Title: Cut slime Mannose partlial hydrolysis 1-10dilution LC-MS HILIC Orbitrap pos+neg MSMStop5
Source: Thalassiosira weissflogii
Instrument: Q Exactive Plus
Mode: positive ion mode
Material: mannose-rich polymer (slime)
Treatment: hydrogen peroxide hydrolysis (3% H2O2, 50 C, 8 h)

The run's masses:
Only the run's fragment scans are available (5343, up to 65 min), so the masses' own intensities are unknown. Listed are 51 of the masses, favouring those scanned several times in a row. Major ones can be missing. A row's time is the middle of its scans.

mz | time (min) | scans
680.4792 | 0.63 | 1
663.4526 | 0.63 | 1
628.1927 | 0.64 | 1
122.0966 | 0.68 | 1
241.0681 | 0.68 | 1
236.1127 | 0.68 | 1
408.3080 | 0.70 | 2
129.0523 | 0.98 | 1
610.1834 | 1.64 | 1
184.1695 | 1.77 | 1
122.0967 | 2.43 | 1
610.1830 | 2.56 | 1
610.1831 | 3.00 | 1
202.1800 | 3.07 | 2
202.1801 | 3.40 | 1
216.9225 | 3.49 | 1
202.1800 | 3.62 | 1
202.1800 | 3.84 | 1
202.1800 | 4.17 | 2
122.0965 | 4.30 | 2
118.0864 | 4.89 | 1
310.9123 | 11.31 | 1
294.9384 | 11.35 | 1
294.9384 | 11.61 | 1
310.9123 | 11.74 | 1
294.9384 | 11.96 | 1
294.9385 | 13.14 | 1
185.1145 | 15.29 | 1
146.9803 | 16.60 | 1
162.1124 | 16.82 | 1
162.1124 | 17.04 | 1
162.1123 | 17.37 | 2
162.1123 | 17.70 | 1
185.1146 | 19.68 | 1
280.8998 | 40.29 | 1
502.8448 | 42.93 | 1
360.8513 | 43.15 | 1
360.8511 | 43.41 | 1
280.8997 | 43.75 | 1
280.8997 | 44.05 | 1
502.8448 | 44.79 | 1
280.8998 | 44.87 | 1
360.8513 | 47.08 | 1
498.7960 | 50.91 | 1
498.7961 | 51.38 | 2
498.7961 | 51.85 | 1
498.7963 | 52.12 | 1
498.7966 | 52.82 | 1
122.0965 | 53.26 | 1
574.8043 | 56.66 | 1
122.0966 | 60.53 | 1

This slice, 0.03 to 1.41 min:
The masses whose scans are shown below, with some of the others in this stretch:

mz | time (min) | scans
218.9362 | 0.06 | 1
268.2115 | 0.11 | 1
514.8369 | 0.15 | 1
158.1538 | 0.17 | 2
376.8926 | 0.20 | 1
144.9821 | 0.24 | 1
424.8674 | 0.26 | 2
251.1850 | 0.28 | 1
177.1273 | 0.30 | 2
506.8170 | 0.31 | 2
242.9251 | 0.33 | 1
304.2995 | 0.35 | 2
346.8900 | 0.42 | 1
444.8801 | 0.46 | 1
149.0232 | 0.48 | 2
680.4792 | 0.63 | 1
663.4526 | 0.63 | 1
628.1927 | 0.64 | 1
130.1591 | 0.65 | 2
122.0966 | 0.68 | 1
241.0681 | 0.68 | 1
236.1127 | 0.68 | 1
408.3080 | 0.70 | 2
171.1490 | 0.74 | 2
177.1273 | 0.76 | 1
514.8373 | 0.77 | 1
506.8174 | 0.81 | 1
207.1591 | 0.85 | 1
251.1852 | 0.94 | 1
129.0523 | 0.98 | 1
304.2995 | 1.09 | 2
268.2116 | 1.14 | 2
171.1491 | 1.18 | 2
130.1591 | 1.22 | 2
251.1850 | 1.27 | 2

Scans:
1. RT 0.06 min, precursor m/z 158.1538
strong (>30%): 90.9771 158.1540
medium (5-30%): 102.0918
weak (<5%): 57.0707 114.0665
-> Likely formula C9H19NO ([M+H]+, ion C9H20NO+).

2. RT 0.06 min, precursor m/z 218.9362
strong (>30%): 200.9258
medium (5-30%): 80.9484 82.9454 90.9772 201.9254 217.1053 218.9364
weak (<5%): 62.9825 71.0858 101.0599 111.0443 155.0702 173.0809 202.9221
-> Likely inorganic or metal-containing ion. Confidence 0.80.

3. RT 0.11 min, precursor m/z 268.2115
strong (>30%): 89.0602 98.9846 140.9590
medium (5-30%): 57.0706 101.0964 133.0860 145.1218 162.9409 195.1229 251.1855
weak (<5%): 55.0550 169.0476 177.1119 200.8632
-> Ion formula C12H30NO5+; adduct and structure open. Much of the strong signal is not assigned to this ion.

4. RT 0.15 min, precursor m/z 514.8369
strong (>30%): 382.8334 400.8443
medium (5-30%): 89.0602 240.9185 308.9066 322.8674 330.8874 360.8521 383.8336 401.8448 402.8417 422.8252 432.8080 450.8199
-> Likely inorganic or metal-containing ion. Confidence 0.80.

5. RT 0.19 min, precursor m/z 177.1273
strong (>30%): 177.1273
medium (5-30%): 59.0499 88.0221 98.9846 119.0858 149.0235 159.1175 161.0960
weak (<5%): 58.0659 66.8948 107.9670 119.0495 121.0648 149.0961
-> Likely formula C12H16O ([M+H]+, ion C12H17O+). Confidence 0.88.
Peaks:
177.1273 = C12H17O+ (precursor)
161.0960 = C11H13O+
159.1175 = C12H15+
149.0961 = C10H13O+
121.0648 = C8H9O+
119.0858 = C9H11+
119.0495 = C8H7O+
59.0499 = C3H7O+

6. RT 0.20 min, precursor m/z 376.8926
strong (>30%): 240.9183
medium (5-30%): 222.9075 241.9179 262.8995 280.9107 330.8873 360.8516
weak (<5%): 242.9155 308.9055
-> Likely inorganic or metal-containing ion. Confidence 0.80.

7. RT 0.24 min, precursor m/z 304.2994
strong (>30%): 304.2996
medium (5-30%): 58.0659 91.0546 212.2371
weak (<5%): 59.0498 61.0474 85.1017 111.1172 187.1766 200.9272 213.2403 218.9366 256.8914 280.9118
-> Benzododecinium, CCCCCCCCCCCC[N+](C)(C)Cc1ccccc1 or a close isomer (C21H38N, [M]+). Confidence 0.92. Class: Benzene and substituted derivatives.
Peaks:
304.2996 = C21H38N+ (precursor)
212.2371 = C14H30N+
111.1172 = C8H15+
91.0546 = C7H7+
85.1017 = C6H13+
58.0659 = C3H8N+

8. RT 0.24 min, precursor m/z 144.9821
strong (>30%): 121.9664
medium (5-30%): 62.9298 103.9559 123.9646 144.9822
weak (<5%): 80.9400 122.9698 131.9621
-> Likely inorganic or metal-containing ion. Confidence 0.80.

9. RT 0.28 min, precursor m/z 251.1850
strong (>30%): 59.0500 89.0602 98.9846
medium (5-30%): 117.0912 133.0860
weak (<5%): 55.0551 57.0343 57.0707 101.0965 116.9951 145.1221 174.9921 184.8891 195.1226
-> Ion formula C12H27O5+; adduct and structure open. Much of the strong signal is not assigned to this ion.

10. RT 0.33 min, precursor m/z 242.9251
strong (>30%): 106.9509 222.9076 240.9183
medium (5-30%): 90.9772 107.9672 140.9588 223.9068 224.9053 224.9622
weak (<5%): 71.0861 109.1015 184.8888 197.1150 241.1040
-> Likely inorganic or metal-containing ion. Confidence 0.80.

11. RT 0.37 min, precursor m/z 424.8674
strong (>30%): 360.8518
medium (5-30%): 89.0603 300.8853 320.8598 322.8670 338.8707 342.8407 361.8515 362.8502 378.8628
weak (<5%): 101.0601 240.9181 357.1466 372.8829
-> Likely inorganic or metal-containing ion. Confidence 0.80.

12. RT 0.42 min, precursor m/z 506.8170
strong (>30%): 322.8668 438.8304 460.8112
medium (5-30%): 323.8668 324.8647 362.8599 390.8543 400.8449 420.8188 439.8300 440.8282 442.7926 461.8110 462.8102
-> Likely inorganic or metal-containing ion. Confidence 0.80.

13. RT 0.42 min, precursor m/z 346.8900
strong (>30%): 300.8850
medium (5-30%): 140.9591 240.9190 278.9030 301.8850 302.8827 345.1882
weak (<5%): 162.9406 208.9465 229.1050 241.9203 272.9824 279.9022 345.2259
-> Likely salt cluster ion: C4H5O8ClNa4K+. Confidence 0.68.

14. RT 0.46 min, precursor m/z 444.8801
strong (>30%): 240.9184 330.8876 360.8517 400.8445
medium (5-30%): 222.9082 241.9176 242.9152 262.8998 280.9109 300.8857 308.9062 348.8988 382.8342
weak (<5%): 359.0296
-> Likely inorganic or metal-containing ion. Confidence 0.80.

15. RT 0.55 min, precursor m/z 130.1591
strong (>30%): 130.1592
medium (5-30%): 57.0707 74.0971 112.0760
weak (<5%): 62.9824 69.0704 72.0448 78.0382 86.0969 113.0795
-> Ion formula C8H20N+; adduct and structure open. Confidence 0.92. Class: Organonitrogen compounds.
Peaks:
130.1592 = C8H20N+ (precursor)
86.0969 = C5H12N+
74.0971 = C4H12N+
57.0707 = C4H9+

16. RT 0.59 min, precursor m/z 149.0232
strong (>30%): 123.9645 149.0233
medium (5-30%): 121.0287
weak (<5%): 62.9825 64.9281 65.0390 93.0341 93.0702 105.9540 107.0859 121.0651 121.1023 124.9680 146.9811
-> Ion formula C8H5O3+; adduct and structure open.

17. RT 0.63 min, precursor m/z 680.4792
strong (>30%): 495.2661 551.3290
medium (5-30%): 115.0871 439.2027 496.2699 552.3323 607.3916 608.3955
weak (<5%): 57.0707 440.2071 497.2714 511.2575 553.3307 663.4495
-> Likely Tris(2,4-di-tert-butylphenyl)phosphate, CC(C)(C)c1ccc(OP(=O)(Oc2ccc(C(C)(C)C)cc2C(C)(C)C)Oc2ccc(C(C)(C)C)cc2C(C)(C)C)c(C(C)(C)C)c1 (C42H63O4P, [M+NH4]+). Confidence 0.73.
Peaks:
607.3916 = C38H56O4P+
551.3290 = C34H48O4P+
495.2661 = C30H40O4P+
439.2027 = C26H32O4P+
Structure candidates for C42H63O4P [M+NH4]+, most likely first:
Tris(2,4-di-tert-butylphenyl)phosphate, CC(C)(C)c1ccc(OP(=O)(Oc2ccc(C(C)(C)C)cc2C(C)(C)C)Oc2ccc(C(C)(C)C)cc2C(C)(C)C)c(C(C)(C)C)c1, p=0.73
none of these, p=0.27

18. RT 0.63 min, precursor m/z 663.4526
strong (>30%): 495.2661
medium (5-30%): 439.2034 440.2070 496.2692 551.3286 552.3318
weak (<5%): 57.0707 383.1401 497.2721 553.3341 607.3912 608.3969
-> Elutes with scan 17, and the two masses fit one molecule, C42H63O4P, as [M+NH4]+ there and [M+H]+ here. Likely Tris(2,4-di-tert-butylphenyl)phosphate, CC(C)(C)c1ccc(OP(=O)(Oc2ccc(C(C)(C)C)cc2C(C)(C)C)Oc2ccc(C(C)(C)C)cc2C(C)(C)C)c(C(C)(C)C)c1 (C42H63O4P, [M+H]+). Confidence 0.84. Class: Organic phosphoric acids and derivatives.
Peaks:
551.3286 = C34H48O4P+
495.2661 = C30H40O4P+
439.2034 = C26H32O4P+
Structure candidates for C42H63O4P [M+H]+, most likely first:
Tris(2,4-di-tert-butylphenyl)phosphate, CC(C)(C)c1ccc(OP(=O)(Oc2ccc(C(C)(C)C)cc2C(C)(C)C)Oc2ccc(C(C)(C)C)cc2C(C)(C)C)c(C(C)(C)C)c1, p=0.84
none of these, p=0.16

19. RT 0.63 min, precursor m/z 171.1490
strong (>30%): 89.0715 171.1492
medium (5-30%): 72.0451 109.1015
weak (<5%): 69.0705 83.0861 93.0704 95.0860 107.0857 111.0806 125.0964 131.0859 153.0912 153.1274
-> Tentatively 3-Cyclohexyl-1,1-dimethylurea, CN(C)C(=O)NC1CCCCC1 (C9H18N2O, [M+H]+). Confidence 0.61.
Peaks:
171.1492 = C9H19N2O+ (precursor)
125.0964 = C8H13O+
111.0806 = C7H11O+
109.1015 = C8H13+
107.0857 = C8H11+
95.0860 = C7H11+
93.0704 = C7H9+
89.0715 = C3H9N2O+
83.0861 = C6H11+
72.0451 = C3H6NO+
69.0705 = C5H9+
Structure candidates for C9H18N2O [M+H]+, most likely first:
3-Cyclohexyl-1,1-dimethylurea, CN(C)C(=O)NC1CCCCC1, p=0.61
none of these, p=0.39

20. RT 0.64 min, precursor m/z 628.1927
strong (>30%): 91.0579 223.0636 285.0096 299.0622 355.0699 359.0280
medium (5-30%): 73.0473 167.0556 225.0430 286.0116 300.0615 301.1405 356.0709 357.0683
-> Likely siloxane background ion. Confidence 0.95.

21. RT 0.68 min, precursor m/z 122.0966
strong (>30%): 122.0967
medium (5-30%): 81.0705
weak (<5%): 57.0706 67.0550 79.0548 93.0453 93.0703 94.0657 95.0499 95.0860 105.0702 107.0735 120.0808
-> Ion formula C8H12N+; adduct and structure open. Confidence 0.96.
Peaks:
122.0967 = C8H12N+ (precursor)
105.0702 = C8H9+
95.0860 = C7H11+
93.0703 = C7H9+
81.0705 = C6H9+
79.0548 = C6H7+
67.0550 = C5H7+
57.0706 = C4H9+

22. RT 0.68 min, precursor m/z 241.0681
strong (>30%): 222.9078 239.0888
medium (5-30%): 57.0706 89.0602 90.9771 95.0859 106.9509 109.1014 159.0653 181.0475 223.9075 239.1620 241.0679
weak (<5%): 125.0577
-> Best ion formula, uncertain: C9H14NaO6+. Another ion of the same compound would help confirm this.

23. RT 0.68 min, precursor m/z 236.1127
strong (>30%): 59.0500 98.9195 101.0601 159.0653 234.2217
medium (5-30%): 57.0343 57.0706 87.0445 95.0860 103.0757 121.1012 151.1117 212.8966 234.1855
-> Best ion formula, uncertain: C9H18NO6+. Confidence 0.85.
Peaks:
159.0653 = C7H11O4+
103.0757 = C5H11O2+
101.0601 = C5H9O2+
95.0860 = C7H11+
87.0445 = C4H7O2+
59.0500 = C3H7O+
57.0706 = C4H9+
57.0343 = C3H5O+

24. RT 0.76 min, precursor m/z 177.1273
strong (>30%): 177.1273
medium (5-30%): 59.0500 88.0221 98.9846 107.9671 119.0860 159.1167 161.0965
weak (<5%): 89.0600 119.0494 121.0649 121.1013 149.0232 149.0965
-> Likely formula C12H16O ([M+H]+, ion C12H17O+). Confidence 0.88.
Peaks:
177.1273 = C12H17O+ (precursor)
161.0965 = C11H13O+
159.1167 = C12H15+
149.0965 = C10H13O+
121.1013 = C9H13+
121.0649 = C8H9O+
119.0860 = C9H11+
119.0494 = C8H7O+
59.0500 = C3H7O+

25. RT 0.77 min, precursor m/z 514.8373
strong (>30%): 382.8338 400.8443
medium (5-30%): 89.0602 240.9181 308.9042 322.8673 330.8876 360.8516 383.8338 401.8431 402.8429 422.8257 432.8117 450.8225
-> Likely inorganic or metal-containing ion. Confidence 0.80.

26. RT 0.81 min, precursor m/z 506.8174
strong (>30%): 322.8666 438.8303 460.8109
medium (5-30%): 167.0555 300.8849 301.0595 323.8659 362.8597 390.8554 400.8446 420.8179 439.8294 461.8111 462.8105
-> Likely inorganic or metal-containing ion. Confidence 0.80.

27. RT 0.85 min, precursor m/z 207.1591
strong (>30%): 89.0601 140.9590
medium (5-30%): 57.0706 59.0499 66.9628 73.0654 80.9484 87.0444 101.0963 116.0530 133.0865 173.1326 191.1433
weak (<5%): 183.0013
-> Ion formula C10H23O4+; adduct and structure open.

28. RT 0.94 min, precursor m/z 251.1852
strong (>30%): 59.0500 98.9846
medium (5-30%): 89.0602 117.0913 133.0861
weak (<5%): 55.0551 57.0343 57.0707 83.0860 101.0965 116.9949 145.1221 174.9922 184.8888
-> Ion formula C12H27O5+; adduct and structure open. Much of the strong signal is not assigned to this ion.

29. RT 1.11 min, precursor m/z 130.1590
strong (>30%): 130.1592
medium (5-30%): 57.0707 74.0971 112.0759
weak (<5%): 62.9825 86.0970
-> Ion formula C8H20N+; adduct and structure open. Confidence 1.00. Class: Organonitrogen compounds.
Peaks:
130.1592 = C8H20N+ (precursor)
86.0970 = C5H12N+
74.0971 = C4H12N+
57.0707 = C4H9+

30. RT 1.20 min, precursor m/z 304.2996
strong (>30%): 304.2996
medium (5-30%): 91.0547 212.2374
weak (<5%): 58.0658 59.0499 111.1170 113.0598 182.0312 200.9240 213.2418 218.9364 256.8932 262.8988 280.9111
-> Benzododecinium, CCCCCCCCCCCC[N+](C)(C)Cc1ccccc1 or a close isomer (C21H38N, [M]+). Confidence 0.91. Class: Benzene and substituted derivatives.
Peaks:
304.2996 = C21H38N+ (precursor)
212.2374 = C14H30N+
111.1170 = C8H15+
91.0547 = C7H7+
58.0658 = C3H8N+

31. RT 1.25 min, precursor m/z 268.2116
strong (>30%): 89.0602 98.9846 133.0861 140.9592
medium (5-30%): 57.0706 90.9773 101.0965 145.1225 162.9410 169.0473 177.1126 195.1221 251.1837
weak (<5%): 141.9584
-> Ion formula C12H30NO5+; adduct and structure open. Confidence 1.00. Class: Organooxygen compounds.
Peaks:
251.1837 = C12H27O5+
195.1221 = C8H19O5+
145.1225 = C8H17O2+
133.0861 = C6H13O3+
101.0965 = C6H13O+
89.0602 = C4H9O2+
57.0706 = C4H9+

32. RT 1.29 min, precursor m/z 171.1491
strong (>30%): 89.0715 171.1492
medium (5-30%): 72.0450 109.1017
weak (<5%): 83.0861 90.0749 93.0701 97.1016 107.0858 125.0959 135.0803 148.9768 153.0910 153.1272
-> Tentatively 3-Cyclohexyl-1,1-dimethylurea, CN(C)C(=O)NC1CCCCC1 (C9H18N2O, [M+H]+). Confidence 0.63.
Peaks:
171.1492 = C9H19N2O+ (precursor)
125.0959 = C8H13O+
109.1017 = C8H13+
107.0858 = C8H11+
97.1016 = C7H13+
89.0715 = C3H9N2O+
83.0861 = C6H11+
72.0450 = C3H6NO+
Structure candidates for C9H18N2O [M+H]+, most likely first:
3-Cyclohexyl-1,1-dimethylurea, CN(C)C(=O)NC1CCCCC1, p=0.63
none of these, p=0.37

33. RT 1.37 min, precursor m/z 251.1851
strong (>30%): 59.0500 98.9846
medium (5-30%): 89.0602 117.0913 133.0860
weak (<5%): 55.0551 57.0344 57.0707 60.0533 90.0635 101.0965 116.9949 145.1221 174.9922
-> Ion formula C12H27O5+; adduct and structure open. Much of the strong signal is not assigned to this ion.

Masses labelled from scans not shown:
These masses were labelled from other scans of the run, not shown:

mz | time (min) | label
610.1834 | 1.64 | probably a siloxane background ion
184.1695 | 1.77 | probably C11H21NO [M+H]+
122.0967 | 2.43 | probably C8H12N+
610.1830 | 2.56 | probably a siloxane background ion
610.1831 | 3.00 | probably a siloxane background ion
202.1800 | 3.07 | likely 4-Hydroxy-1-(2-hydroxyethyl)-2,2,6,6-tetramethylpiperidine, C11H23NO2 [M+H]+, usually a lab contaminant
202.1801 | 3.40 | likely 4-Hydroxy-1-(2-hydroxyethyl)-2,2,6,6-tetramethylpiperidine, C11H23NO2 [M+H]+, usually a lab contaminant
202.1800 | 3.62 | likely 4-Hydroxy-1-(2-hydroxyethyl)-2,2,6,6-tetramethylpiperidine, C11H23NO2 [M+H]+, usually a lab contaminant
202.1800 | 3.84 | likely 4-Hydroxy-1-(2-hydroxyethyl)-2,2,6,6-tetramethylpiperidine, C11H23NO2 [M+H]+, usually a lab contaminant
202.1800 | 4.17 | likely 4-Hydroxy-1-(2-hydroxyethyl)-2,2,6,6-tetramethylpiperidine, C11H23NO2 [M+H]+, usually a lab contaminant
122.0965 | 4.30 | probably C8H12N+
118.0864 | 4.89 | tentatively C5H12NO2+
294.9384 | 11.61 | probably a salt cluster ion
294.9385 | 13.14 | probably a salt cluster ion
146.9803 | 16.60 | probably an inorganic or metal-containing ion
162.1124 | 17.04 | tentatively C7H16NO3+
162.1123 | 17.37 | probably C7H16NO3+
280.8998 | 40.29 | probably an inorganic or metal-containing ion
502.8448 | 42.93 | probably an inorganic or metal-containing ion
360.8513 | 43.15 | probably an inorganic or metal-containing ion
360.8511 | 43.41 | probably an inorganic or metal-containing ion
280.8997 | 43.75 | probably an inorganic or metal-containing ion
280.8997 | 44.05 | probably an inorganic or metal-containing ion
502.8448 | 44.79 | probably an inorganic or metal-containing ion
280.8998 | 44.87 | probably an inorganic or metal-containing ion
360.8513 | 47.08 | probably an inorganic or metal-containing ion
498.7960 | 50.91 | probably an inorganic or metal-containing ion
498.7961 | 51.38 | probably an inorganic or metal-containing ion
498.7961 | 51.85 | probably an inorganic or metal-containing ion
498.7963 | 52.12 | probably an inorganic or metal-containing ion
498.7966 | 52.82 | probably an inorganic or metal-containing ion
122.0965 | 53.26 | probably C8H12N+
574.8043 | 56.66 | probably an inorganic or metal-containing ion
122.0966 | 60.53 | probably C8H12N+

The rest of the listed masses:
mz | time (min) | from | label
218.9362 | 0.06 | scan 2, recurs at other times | probably an inorganic or metal-containing ion (perhaps background, or a peak's tail)
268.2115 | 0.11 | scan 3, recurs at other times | probably C12H30NO5+ (the spectrum may be mixed) (perhaps background, or a peak's tail)
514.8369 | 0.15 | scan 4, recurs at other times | probably an inorganic or metal-containing ion (perhaps background, or a peak's tail)
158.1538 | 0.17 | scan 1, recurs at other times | probably C9H19NO [M+H]+ (perhaps background, or a peak's tail)
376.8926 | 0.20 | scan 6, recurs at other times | probably an inorganic or metal-containing ion (perhaps background, or a peak's tail)
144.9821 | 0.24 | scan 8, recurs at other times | probably an inorganic or metal-containing ion (perhaps background, or a peak's tail)
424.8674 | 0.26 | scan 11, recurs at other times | probably an inorganic or metal-containing ion (perhaps background, or a peak's tail)
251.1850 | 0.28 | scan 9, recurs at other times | probably C12H27O5+ (the spectrum may be mixed) (perhaps background, or a peak's tail)
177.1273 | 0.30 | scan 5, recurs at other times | probably C12H16O [M+H]+ (perhaps background, or a peak's tail)
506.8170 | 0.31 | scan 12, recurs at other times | probably an inorganic or metal-containing ion (perhaps background, or a peak's tail)
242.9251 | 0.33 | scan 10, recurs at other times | probably an inorganic or metal-containing ion (perhaps background, or a peak's tail)
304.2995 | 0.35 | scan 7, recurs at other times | Benzododecinium or an isomer, C21H38N [M]+, usually a lab contaminant (perhaps background, or a peak's tail)
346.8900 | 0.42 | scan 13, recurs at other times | probably a salt cluster ion (perhaps background, or a peak's tail)
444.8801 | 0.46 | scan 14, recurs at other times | probably an inorganic or metal-containing ion (perhaps background, or a peak's tail)
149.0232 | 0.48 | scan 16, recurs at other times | probably C8H5O3+ (perhaps background, or a peak's tail)
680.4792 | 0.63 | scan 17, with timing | probably [M+NH4]+ of the molecule that gives 663.4526 (likely Tris(2,4-di-tert-butylphenyl)phosphate), usually a lab contaminant
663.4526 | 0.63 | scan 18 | likely Tris(2,4-di-tert-butylphenyl)phosphate, C42H63O4P [M+H]+, usually a lab contaminant
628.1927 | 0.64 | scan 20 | probably a siloxane background ion
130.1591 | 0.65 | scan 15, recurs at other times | C8H20N+ (perhaps background, or a peak's tail)
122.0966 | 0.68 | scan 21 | C8H12N+
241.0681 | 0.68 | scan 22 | tentatively C9H14NaO6+
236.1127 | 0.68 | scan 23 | tentatively C9H18NO6+
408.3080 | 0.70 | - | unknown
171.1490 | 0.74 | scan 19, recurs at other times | tentatively 3-Cyclohexyl-1,1-dimethylurea, C9H18N2O [M+H]+ (perhaps background, or a peak's tail)
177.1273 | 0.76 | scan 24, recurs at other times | probably C12H16O [M+H]+ (perhaps background, or a peak's tail)
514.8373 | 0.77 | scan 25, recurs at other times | probably an inorganic or metal-containing ion (perhaps background, or a peak's tail)
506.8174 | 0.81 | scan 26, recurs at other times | probably an inorganic or metal-containing ion (perhaps background, or a peak's tail)
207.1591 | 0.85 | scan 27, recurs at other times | probably C10H23O4+ (perhaps background, or a peak's tail)
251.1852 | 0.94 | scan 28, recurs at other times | probably C12H27O5+ (the spectrum may be mixed) (perhaps background, or a peak's tail)
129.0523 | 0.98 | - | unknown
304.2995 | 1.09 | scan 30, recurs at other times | Benzododecinium or an isomer, C21H38N [M]+, usually a lab contaminant (perhaps background, or a peak's tail)
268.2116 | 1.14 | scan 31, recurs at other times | C12H30NO5+ (perhaps background, or a peak's tail)
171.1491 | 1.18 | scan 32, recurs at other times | tentatively 3-Cyclohexyl-1,1-dimethylurea, C9H18N2O [M+H]+ (perhaps background, or a peak's tail)
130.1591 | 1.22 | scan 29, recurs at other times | C8H20N+ (perhaps background, or a peak's tail)
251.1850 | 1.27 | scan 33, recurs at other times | probably C12H27O5+ (the spectrum may be mixed) (perhaps background, or a peak's tail)
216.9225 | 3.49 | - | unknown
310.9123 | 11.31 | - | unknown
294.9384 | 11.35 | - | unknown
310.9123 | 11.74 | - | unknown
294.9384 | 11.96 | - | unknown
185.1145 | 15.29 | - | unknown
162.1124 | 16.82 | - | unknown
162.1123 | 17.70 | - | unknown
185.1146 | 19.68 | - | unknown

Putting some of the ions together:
- At 0.63 min, 2 masses probably come from one molecule, likely Tris(2,4-di-tert-butylphenyl)phosphate (C42H63O4P), usually a lab contaminant: 663.4526 [M+H]+ and 680.4792 [M+NH4]+.